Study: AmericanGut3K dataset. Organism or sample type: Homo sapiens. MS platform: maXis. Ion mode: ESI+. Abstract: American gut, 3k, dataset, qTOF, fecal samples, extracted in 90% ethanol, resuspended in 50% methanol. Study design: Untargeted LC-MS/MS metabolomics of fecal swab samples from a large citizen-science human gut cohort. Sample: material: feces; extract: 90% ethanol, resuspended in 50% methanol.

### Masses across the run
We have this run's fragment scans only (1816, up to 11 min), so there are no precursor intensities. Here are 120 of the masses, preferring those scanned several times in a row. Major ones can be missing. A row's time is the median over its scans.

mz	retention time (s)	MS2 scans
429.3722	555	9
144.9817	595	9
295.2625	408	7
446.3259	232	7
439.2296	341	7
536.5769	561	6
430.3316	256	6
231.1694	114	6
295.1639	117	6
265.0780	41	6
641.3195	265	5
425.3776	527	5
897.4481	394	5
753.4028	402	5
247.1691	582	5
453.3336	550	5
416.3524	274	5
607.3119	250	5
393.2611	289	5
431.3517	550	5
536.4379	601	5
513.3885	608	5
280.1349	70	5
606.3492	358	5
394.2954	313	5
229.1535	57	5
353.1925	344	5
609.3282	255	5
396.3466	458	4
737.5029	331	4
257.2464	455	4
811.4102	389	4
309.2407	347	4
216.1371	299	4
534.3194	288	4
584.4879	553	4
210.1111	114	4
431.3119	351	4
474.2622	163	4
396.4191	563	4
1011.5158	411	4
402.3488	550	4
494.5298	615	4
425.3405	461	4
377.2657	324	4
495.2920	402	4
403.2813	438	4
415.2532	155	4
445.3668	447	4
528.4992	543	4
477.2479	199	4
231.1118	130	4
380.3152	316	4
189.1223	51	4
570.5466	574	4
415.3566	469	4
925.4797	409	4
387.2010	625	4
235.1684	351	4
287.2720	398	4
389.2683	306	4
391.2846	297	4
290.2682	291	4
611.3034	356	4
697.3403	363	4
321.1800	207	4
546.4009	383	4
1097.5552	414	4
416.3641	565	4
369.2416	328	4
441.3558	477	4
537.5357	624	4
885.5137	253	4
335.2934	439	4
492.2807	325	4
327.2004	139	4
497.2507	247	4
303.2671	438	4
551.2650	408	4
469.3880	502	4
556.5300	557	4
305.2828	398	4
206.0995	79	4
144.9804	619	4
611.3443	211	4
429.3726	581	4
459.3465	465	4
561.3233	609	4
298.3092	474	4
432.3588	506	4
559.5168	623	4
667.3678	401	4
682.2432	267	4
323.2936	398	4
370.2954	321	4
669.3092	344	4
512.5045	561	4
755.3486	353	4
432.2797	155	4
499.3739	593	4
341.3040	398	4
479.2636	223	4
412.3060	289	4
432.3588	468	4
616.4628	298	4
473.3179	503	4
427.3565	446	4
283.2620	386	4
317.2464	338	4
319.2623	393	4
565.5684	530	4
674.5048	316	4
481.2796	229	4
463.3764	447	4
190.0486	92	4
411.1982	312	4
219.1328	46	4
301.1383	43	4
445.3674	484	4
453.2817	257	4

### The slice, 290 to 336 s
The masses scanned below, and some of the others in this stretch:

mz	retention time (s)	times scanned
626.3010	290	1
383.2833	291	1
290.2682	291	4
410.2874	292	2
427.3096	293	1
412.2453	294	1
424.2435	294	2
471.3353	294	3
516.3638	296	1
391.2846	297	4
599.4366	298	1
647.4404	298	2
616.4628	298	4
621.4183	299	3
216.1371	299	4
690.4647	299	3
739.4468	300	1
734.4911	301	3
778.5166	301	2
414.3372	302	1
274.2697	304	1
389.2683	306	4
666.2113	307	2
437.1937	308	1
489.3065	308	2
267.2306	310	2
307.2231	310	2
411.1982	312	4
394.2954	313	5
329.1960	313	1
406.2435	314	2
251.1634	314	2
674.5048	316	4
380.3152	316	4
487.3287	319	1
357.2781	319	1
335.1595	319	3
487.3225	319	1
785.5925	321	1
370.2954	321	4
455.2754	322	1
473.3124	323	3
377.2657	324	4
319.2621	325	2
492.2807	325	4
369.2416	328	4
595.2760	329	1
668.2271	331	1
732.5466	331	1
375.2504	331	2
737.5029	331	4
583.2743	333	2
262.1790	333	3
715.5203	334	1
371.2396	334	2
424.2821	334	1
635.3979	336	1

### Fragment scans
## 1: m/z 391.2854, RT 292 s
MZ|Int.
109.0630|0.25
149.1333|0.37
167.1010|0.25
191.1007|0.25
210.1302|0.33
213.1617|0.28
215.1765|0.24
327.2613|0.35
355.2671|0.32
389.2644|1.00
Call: The ion is C24H39O4+. This scan alone may not settle the call. Much of the strong signal is not assigned to this ion.

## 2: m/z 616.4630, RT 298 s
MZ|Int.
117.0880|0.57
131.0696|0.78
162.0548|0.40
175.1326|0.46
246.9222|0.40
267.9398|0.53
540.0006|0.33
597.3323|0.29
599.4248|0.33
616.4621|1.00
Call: The ion is C30H66NO11+. This scan alone may not settle the call. Much of the strong signal is not assigned to this ion.

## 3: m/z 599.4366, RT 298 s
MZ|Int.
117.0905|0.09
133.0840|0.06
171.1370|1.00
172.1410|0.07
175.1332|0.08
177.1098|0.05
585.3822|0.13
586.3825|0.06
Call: Tentatively PPG (10), CC(O)COC(C)COC(C)COC(C)COC(C)COC(C)COC(C)COC(C)COC(C)COC(C)CO or a related isomer (C30H62O11, [M+H]+). This scan alone may not settle the call.
Ranked candidates for C30H62O11 [M+H]+: 0.46 PPG (10), CC(O)COC(C)COC(C)COC(C)COC(C)COC(C)COC(C)COC(C)COC(C)COC(C)CO | 0.16 CC(O)COC(C)COC(C)COC(C)COC(C)COCC(C)OCC(C)OCC(C)OCC(C)OCC(C)O | 0.38 none of these
Peaks: 175.1332 C9H19O3+ | 171.1370 C10H19O2+ | 117.0905 C6H13O2+

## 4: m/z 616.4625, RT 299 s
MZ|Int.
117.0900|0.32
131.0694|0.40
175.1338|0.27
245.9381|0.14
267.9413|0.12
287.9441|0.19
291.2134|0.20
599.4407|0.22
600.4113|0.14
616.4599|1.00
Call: Comes out with scan 3, and together they fit one molecule, C30H62O11, as [M+H]+ there and [M+NH4]+ here. That would make the ion C30H66NO11+.

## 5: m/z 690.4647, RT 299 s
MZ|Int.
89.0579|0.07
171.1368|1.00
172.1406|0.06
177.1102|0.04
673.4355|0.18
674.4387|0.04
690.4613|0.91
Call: Ion formula probably C32H68NO14+. This scan alone may not settle the call.
Ranked candidates for C32H64O14 [M+NH4]+: 0.13 CCCCC(CC)C(=O)OCCOCCOCCOCCOCCOCCOCCOCCOCCOCCOOCCCCO | 0.07 CCCCCCCC(=O)OCCOCCOCCOCCOCCOCCOCCOCCOCCOCCOCCOCCO | 0.03 CCCCC(CC)C(=O)OCCOCCOCCOCCOCCOCCOCCOCCOCCOCCOCCOCCO | 0.77 none of these
Peaks: 690.4613 precursor | 673.4355 C32H65O14+ (NH3 lost) | 171.1368 C10H19O2+

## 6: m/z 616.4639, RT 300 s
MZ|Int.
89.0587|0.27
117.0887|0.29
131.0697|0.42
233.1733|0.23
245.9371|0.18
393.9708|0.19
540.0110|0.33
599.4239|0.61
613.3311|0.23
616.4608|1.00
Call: Comes out with scan 3, and together they fit one molecule, C30H62O11, as [M+H]+ there and [M+NH4]+ here. That would make the ion C30H66NO11+.

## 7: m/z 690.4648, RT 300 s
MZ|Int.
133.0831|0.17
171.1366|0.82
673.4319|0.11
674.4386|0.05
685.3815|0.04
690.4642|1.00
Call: Ion formula probably C32H68NO14+. This scan alone may not settle the call.
Ranked candidates for C32H64O14 [M+NH4]+: 0.13 CCCCC(CC)C(=O)OCCOCCOCCOCCOCCOCCOCCOCCOCCOCCOOCCCCO | 0.07 CCCCCCCC(=O)OCCOCCOCCOCCOCCOCCOCCOCCOCCOCCOCCOCCO | 0.03 CCCCC(CC)C(=O)OCCOCCOCCOCCOCCOCCOCCOCCOCCOCCOCCOCCO | 0.77 none of these
Peaks: 690.4642 precursor | 673.4319 C32H65O14+ (NH3 lost) | 171.1366 C10H19O2+

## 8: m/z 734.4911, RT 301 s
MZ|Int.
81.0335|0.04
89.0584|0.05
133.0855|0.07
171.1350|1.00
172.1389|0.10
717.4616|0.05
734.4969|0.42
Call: Ion formula probably C34H72NO15+. This ion alone may not settle the call. Much of the strong signal is not assigned to this ion.

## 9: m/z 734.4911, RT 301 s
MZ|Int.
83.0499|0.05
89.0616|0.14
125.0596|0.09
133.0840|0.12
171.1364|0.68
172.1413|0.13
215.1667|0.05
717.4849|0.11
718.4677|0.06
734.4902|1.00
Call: The ion is C34H72NO15+. This scan alone may not settle the call.

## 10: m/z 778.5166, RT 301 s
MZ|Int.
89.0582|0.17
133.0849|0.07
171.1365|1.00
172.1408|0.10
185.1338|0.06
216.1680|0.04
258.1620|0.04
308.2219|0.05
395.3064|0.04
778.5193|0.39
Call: The ion is C36H76NO16+. This ion alone may not settle the call.

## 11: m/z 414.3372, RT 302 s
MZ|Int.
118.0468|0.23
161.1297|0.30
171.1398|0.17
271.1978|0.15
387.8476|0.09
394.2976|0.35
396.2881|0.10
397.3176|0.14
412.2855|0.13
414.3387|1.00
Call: Ion formula probably C27H44NO2+.

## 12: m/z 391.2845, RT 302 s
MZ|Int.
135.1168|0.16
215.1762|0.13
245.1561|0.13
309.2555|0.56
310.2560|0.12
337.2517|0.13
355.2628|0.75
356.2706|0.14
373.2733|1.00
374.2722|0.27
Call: Tentative: 12-Ketolithocholic acid (C24H38O4, [M+H]+), CC(CCC(=O)O)C1CCC2C3CCC4CC(O)CCC4(C)C3CC(=O)C12C, or a close isomer. Class: Steroids and steroid derivatives.
Peaks: 373.2733 C24H37O3+ (H2O lost) | 356.2706 C24H36O2+• | 355.2628 C24H35O2+ (2 H2O lost) | 337.2517 C24H33O+ (3 H2O lost) | 309.2555 C23H33+

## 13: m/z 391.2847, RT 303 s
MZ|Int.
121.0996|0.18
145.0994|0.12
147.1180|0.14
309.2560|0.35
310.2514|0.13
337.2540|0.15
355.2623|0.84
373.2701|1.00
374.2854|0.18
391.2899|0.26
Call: The ion is C24H39O4+. This scan alone may not settle the call.

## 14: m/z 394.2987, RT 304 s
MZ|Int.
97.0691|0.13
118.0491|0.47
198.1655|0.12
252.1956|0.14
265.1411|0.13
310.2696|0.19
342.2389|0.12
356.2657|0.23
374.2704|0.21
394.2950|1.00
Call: Small ions: 118.0491 C4H8NO3+.

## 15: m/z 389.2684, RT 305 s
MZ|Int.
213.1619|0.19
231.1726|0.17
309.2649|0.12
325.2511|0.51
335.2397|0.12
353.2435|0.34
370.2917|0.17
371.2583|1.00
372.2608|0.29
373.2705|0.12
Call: The ion is C24H37O4+.
Ranked candidates for C24H36O4 [M+H]+: 0.20 3,12-Diketocholanic acid, CC(CCC(=O)O)C1CCC2C3CCC4CC(=O)CCC4(C)C3CC(=O)C12C | 0.07 3alpha-Hydroxy-12-oxo-5beta-chol-8-en-24-oic Acid, CC(CCC(=O)O)C1CCC2C3=C(CC(=O)C21C)C1(C)CCC(O)CC1CC3 | 0.06 3alpha-Hydroxy-12-oxo-5beta-chol-8(14)-en-24-oic Acid, CC(CCC(=O)O)C1CCC2=C3CCC4CC(O)CCC4(C)C3CC(=O)C21C | 0.06 7,12-Dioxo-5beta-cholan-24-oic acid, CC(CCC(=O)O)C1CCC2C3C(=O)CC4CCCCC4(C)C3CC(=O)C12C | 0.61 none of these
Peaks: 371.2583 C24H35O3+ (H2O lost) | 325.2511 C23H33O+ (CH2O2 + H2O lost) | 231.1726 C16H23O+

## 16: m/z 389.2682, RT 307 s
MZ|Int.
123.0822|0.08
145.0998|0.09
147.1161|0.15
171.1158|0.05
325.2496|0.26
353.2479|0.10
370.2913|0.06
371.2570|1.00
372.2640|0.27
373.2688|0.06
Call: [M+H]+ of C24H36O4; best candidate, uncertain: 3,12-Diketocholanic acid, CC(CCC(=O)O)C1CCC2C3CCC4CC(=O)CCC4(C)C3CC(=O)C12C. Class: Steroids and steroid derivatives. This scan alone may not settle the call.
Ranked candidates for C24H36O4 [M+H]+: 0.52 3,12-Diketocholanic acid, CC(CCC(=O)O)C1CCC2C3CCC4CC(=O)CCC4(C)C3CC(=O)C12C | 0.03 3,11-Dioxo-5beta-cholan-24-oic Acid, CC(CCC(=O)O)C1CCC2C3CCC4CC(=O)CCC4(C)C3C(=O)CC12C | 0.03 7,12-Dioxo-5beta-cholan-24-oic acid, CC(CCC(=O)O)C1CCC2C3C(=O)CC4CCCCC4(C)C3CC(=O)C12C | 0.42 none of these
Peaks: 372.2640 C24H36O3+• | 371.2570 C24H35O3+ (H2O lost) | 353.2479 C24H33O2+ (2 H2O lost) | 171.1158 C13H15+ | 147.1161 C11H15+

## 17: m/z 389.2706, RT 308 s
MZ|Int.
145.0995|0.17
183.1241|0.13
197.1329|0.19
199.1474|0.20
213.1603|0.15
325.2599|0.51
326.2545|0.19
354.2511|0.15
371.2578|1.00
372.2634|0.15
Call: The ion is C24H37O4+. This scan alone may not settle the call.

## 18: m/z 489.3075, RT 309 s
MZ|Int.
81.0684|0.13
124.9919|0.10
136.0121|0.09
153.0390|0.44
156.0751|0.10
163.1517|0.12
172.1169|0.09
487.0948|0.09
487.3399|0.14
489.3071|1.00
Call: No confident match or formula.

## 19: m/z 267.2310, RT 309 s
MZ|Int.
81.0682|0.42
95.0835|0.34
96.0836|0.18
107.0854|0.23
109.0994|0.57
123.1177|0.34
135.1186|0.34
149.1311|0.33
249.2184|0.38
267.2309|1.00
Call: Small ions: 107.0854 C8H11+.

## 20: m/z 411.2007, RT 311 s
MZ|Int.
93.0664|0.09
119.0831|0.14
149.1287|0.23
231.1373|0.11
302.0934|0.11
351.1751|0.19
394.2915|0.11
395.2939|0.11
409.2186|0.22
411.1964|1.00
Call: The ion is C19H32NaO8+. This scan alone may not settle the call.

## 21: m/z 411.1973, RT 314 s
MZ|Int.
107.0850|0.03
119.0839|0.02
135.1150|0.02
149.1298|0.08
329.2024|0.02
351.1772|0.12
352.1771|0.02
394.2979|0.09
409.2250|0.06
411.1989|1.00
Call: Ion formula probably C19H32NaO8+. This scan alone may not settle the call.

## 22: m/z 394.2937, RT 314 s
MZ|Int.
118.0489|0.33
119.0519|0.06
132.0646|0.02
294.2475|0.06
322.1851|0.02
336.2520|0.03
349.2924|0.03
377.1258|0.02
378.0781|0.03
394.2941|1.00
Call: Ion formula probably C23H40NO4+. This scan alone may not settle the call.
Peaks: 394.2941 precursor | 336.2520 C20H34NO3+ (C3H6O lost) | 132.0646 C5H10NO3+ | 118.0489 C4H8NO3+

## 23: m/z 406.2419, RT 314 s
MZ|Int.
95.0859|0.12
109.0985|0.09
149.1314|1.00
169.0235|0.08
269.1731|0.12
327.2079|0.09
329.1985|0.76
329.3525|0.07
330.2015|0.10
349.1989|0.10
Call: Ion formula probably C19H36NO8+. This scan alone may not settle the call.
Peaks: 269.1731 C15H25O4+ | 149.1314 C11H17+ | 95.0859 C7H11+

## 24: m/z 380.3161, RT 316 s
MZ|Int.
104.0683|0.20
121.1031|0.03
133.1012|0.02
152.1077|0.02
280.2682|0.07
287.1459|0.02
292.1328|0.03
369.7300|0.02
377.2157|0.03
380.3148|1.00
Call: Ion formula probably C23H42NO3+.

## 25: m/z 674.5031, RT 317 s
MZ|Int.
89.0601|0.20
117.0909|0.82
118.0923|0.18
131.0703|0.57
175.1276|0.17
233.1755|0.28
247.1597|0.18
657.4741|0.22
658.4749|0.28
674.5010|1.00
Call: The ion is C33H72NO12+. This scan alone may not settle the call.

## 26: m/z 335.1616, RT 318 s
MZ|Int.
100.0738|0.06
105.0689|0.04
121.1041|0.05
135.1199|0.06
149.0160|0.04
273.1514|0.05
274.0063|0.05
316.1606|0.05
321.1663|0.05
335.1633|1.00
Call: Ion formula probably C20H24NaO3+. This ion alone may not settle the call.

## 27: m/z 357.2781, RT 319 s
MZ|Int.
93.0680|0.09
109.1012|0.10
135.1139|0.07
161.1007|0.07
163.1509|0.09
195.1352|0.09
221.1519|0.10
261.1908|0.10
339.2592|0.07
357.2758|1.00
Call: Ion formula probably C24H37O2+.

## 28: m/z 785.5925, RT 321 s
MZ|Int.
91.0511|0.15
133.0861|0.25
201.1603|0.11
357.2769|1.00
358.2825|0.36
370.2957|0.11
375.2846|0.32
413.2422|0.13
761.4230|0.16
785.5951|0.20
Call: Ion formula probably C48H81O8+.

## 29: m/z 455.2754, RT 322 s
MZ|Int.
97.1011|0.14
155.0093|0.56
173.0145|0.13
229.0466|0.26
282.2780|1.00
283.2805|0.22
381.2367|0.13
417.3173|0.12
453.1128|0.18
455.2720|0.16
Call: Ion formula probably C21H44O8P+. This scan alone may not settle the call.

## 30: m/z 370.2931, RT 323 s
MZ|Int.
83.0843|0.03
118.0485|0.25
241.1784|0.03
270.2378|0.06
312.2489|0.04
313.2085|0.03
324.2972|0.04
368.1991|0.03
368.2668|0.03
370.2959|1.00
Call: The ion is C21H40NO4+. This scan alone may not settle the call.

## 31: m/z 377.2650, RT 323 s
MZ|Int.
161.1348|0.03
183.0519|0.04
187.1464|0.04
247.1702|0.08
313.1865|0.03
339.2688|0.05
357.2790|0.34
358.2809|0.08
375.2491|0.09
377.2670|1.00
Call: No confident match or formula.

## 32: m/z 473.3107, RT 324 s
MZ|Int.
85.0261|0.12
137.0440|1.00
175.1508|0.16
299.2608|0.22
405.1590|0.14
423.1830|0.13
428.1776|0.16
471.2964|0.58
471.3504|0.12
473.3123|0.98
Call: Unassigned.

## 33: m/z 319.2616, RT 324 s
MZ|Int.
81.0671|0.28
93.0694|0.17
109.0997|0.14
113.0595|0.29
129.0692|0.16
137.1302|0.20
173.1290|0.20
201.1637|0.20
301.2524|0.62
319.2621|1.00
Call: Ion formula probably C21H35O2+.

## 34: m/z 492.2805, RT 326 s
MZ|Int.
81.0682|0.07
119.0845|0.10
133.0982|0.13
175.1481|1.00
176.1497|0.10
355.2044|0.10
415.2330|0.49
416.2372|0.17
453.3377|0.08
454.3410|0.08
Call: Likely formula C23H38O10 ([M+NH4]+, ion C23H42NO10+). This scan alone may not settle the call.
Peaks: 415.2330 C21H35O8+ (C2H7NO2 lost) | 175.1481 C13H19+ | 119.0845 C9H11+

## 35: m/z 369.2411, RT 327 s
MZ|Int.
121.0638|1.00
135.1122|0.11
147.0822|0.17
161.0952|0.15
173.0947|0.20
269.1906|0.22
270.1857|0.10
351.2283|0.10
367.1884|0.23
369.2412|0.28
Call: Ion formula probably C24H33O3+.
Peaks: 369.2412 precursor | 269.1906 C19H25O+ | 173.0947 C12H13O+ | 161.0952 C11H13O+ | 121.0638 C8H9O+

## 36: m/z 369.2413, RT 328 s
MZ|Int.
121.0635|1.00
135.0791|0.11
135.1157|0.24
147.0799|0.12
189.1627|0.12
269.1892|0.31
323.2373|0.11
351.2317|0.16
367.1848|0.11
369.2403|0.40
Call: The ion is C24H33O3+. Class: Steroids and steroid derivatives.
Peaks: 369.2403 precursor | 351.2317 C24H31O2+ (H2O lost) | 323.2373 C23H31O+ (CH2O2 lost) | 269.1892 C19H25O+ | 189.1627 C14H21+ | 147.0799 C10H11O+ | 135.1157 C10H15+ | 121.0635 C8H9O+

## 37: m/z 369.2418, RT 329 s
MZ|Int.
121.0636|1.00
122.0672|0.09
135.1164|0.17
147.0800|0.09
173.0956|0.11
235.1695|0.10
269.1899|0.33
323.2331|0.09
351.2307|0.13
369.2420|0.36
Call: The ion is C24H33O3+. Class: Steroids and steroid derivatives.
Peaks: 369.2420 precursor | 351.2307 C24H31O2+ (H2O lost) | 269.1899 C19H25O+ | 235.1695 C15H23O2+ | 173.0956 C12H13O+ | 147.0800 C10H11O+ | 135.1164 C10H15+ | 121.0636 C8H9O+

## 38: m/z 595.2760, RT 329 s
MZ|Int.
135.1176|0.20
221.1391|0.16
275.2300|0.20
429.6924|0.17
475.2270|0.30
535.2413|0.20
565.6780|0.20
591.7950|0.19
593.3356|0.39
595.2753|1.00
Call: Ion formula probably C28H44NaO12+. This scan alone may not settle the call. Much of the strong signal is not assigned to this ion.

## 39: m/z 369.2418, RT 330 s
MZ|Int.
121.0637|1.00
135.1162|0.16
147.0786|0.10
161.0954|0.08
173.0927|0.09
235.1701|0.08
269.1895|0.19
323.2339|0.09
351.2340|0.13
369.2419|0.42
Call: Likely formula C24H32O3 ([M+H]+, ion C24H33O3+). Class: Steroids and steroid derivatives.
Ranked candidates for C24H32O3 [M+H]+: 0.47 CC(C=CC(=O)O)C1CCC2C3CCC4=CC(=O)C=CC4(C)C3CCC12C | 0.53 none of these
Peaks: 369.2419 precursor | 269.1895 C19H25O+ | 235.1701 C15H23O2+ | 161.0954 C11H13O+ | 135.1162 C10H15+ | 121.0637 C8H9O+

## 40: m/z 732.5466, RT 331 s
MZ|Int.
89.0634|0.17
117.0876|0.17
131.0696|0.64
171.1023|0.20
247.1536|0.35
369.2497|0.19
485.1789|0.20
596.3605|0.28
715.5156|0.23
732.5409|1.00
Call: Ion formula probably C36H78NO13+. This scan alone may not settle the call.

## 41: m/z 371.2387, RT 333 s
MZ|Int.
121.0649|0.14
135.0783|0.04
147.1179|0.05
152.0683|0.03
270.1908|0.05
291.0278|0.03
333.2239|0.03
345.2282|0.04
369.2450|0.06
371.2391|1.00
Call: Small ions: 121.0649 C8H9O+.

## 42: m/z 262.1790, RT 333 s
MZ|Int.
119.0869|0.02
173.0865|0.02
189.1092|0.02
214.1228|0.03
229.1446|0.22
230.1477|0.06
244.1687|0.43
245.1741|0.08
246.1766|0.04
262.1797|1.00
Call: Ion formula probably C16H24NO2+. This scan alone may not settle the call.
Peaks: 262.1797 precursor | 244.1687 C16H22NO+ (H2O lost) | 229.1446 C15H19NO+• | 214.1228 C14H16NO+

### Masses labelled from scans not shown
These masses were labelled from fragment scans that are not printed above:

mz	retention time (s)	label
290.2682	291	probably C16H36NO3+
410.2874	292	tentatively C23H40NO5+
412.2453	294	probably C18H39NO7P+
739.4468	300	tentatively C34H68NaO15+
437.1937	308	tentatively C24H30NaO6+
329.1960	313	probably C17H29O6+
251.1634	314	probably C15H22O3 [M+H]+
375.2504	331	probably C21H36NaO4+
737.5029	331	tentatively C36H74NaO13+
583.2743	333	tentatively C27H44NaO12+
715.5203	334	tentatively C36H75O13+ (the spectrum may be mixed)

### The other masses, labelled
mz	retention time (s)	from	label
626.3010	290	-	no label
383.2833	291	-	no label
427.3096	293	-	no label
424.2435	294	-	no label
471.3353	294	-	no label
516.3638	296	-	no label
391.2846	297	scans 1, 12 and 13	tentatively 12-Ketolithocholic acid or an isomer, C24H38O4 [M+H]+
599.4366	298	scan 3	tentatively PPG (10) or an isomer, C30H62O11 [M+H]+, usually a lab contaminant
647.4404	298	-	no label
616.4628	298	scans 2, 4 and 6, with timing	probably [M+NH4]+ of the molecule that gives 599.4366 (tentatively PPG (10) or an isomer), usually a lab contaminant
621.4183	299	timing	probably [M+Na]+ of the molecule that gives 599.4366 (tentatively PPG (10) or an isomer), usually a lab contaminant
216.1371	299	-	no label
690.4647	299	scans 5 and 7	tentatively C32H68NO14+
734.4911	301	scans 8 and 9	tentatively C34H72NO15+ (the spectrum may be mixed)
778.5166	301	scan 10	probably C36H76NO16+
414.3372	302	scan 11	tentatively C27H44NO2+
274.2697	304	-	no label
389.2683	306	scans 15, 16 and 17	tentatively 3,12-Diketocholanic acid, C24H36O4 [M+H]+
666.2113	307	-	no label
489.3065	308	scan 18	no label
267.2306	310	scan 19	no label
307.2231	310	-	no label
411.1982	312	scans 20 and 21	probably C19H32NaO8+
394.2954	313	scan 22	tentatively C23H40NO4+
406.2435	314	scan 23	tentatively C19H36NO8+
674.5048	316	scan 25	probably C33H72NO12+
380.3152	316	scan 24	tentatively C23H42NO3+
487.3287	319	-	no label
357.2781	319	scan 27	tentatively C24H37O2+
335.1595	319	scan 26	tentatively C20H24NaO3+
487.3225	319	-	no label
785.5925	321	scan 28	tentatively C48H81O8+
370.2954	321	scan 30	probably C21H40NO4+
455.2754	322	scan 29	tentatively C21H44O8P+
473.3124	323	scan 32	no label
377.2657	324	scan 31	no label
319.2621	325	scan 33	tentatively C21H35O2+
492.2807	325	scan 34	probably C23H38O10 [M+NH4]+
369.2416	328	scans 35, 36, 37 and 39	probably C24H32O3 [M+H]+
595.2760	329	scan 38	tentatively C28H44NaO12+ (the spectrum may be mixed)
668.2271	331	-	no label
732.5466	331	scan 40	tentatively C36H78NO13+
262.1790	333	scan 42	tentatively C16H24NO2+
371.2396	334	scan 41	no label
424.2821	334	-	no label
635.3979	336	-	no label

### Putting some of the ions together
- At 298 s, 3 masses probably come from one molecule, tentatively PPG (10) or an isomer (C30H62O11), usually a lab contaminant: 599.4366 [M+H]+, 621.4183 [M+Na]+ and 616.4628 [M+NH4]+.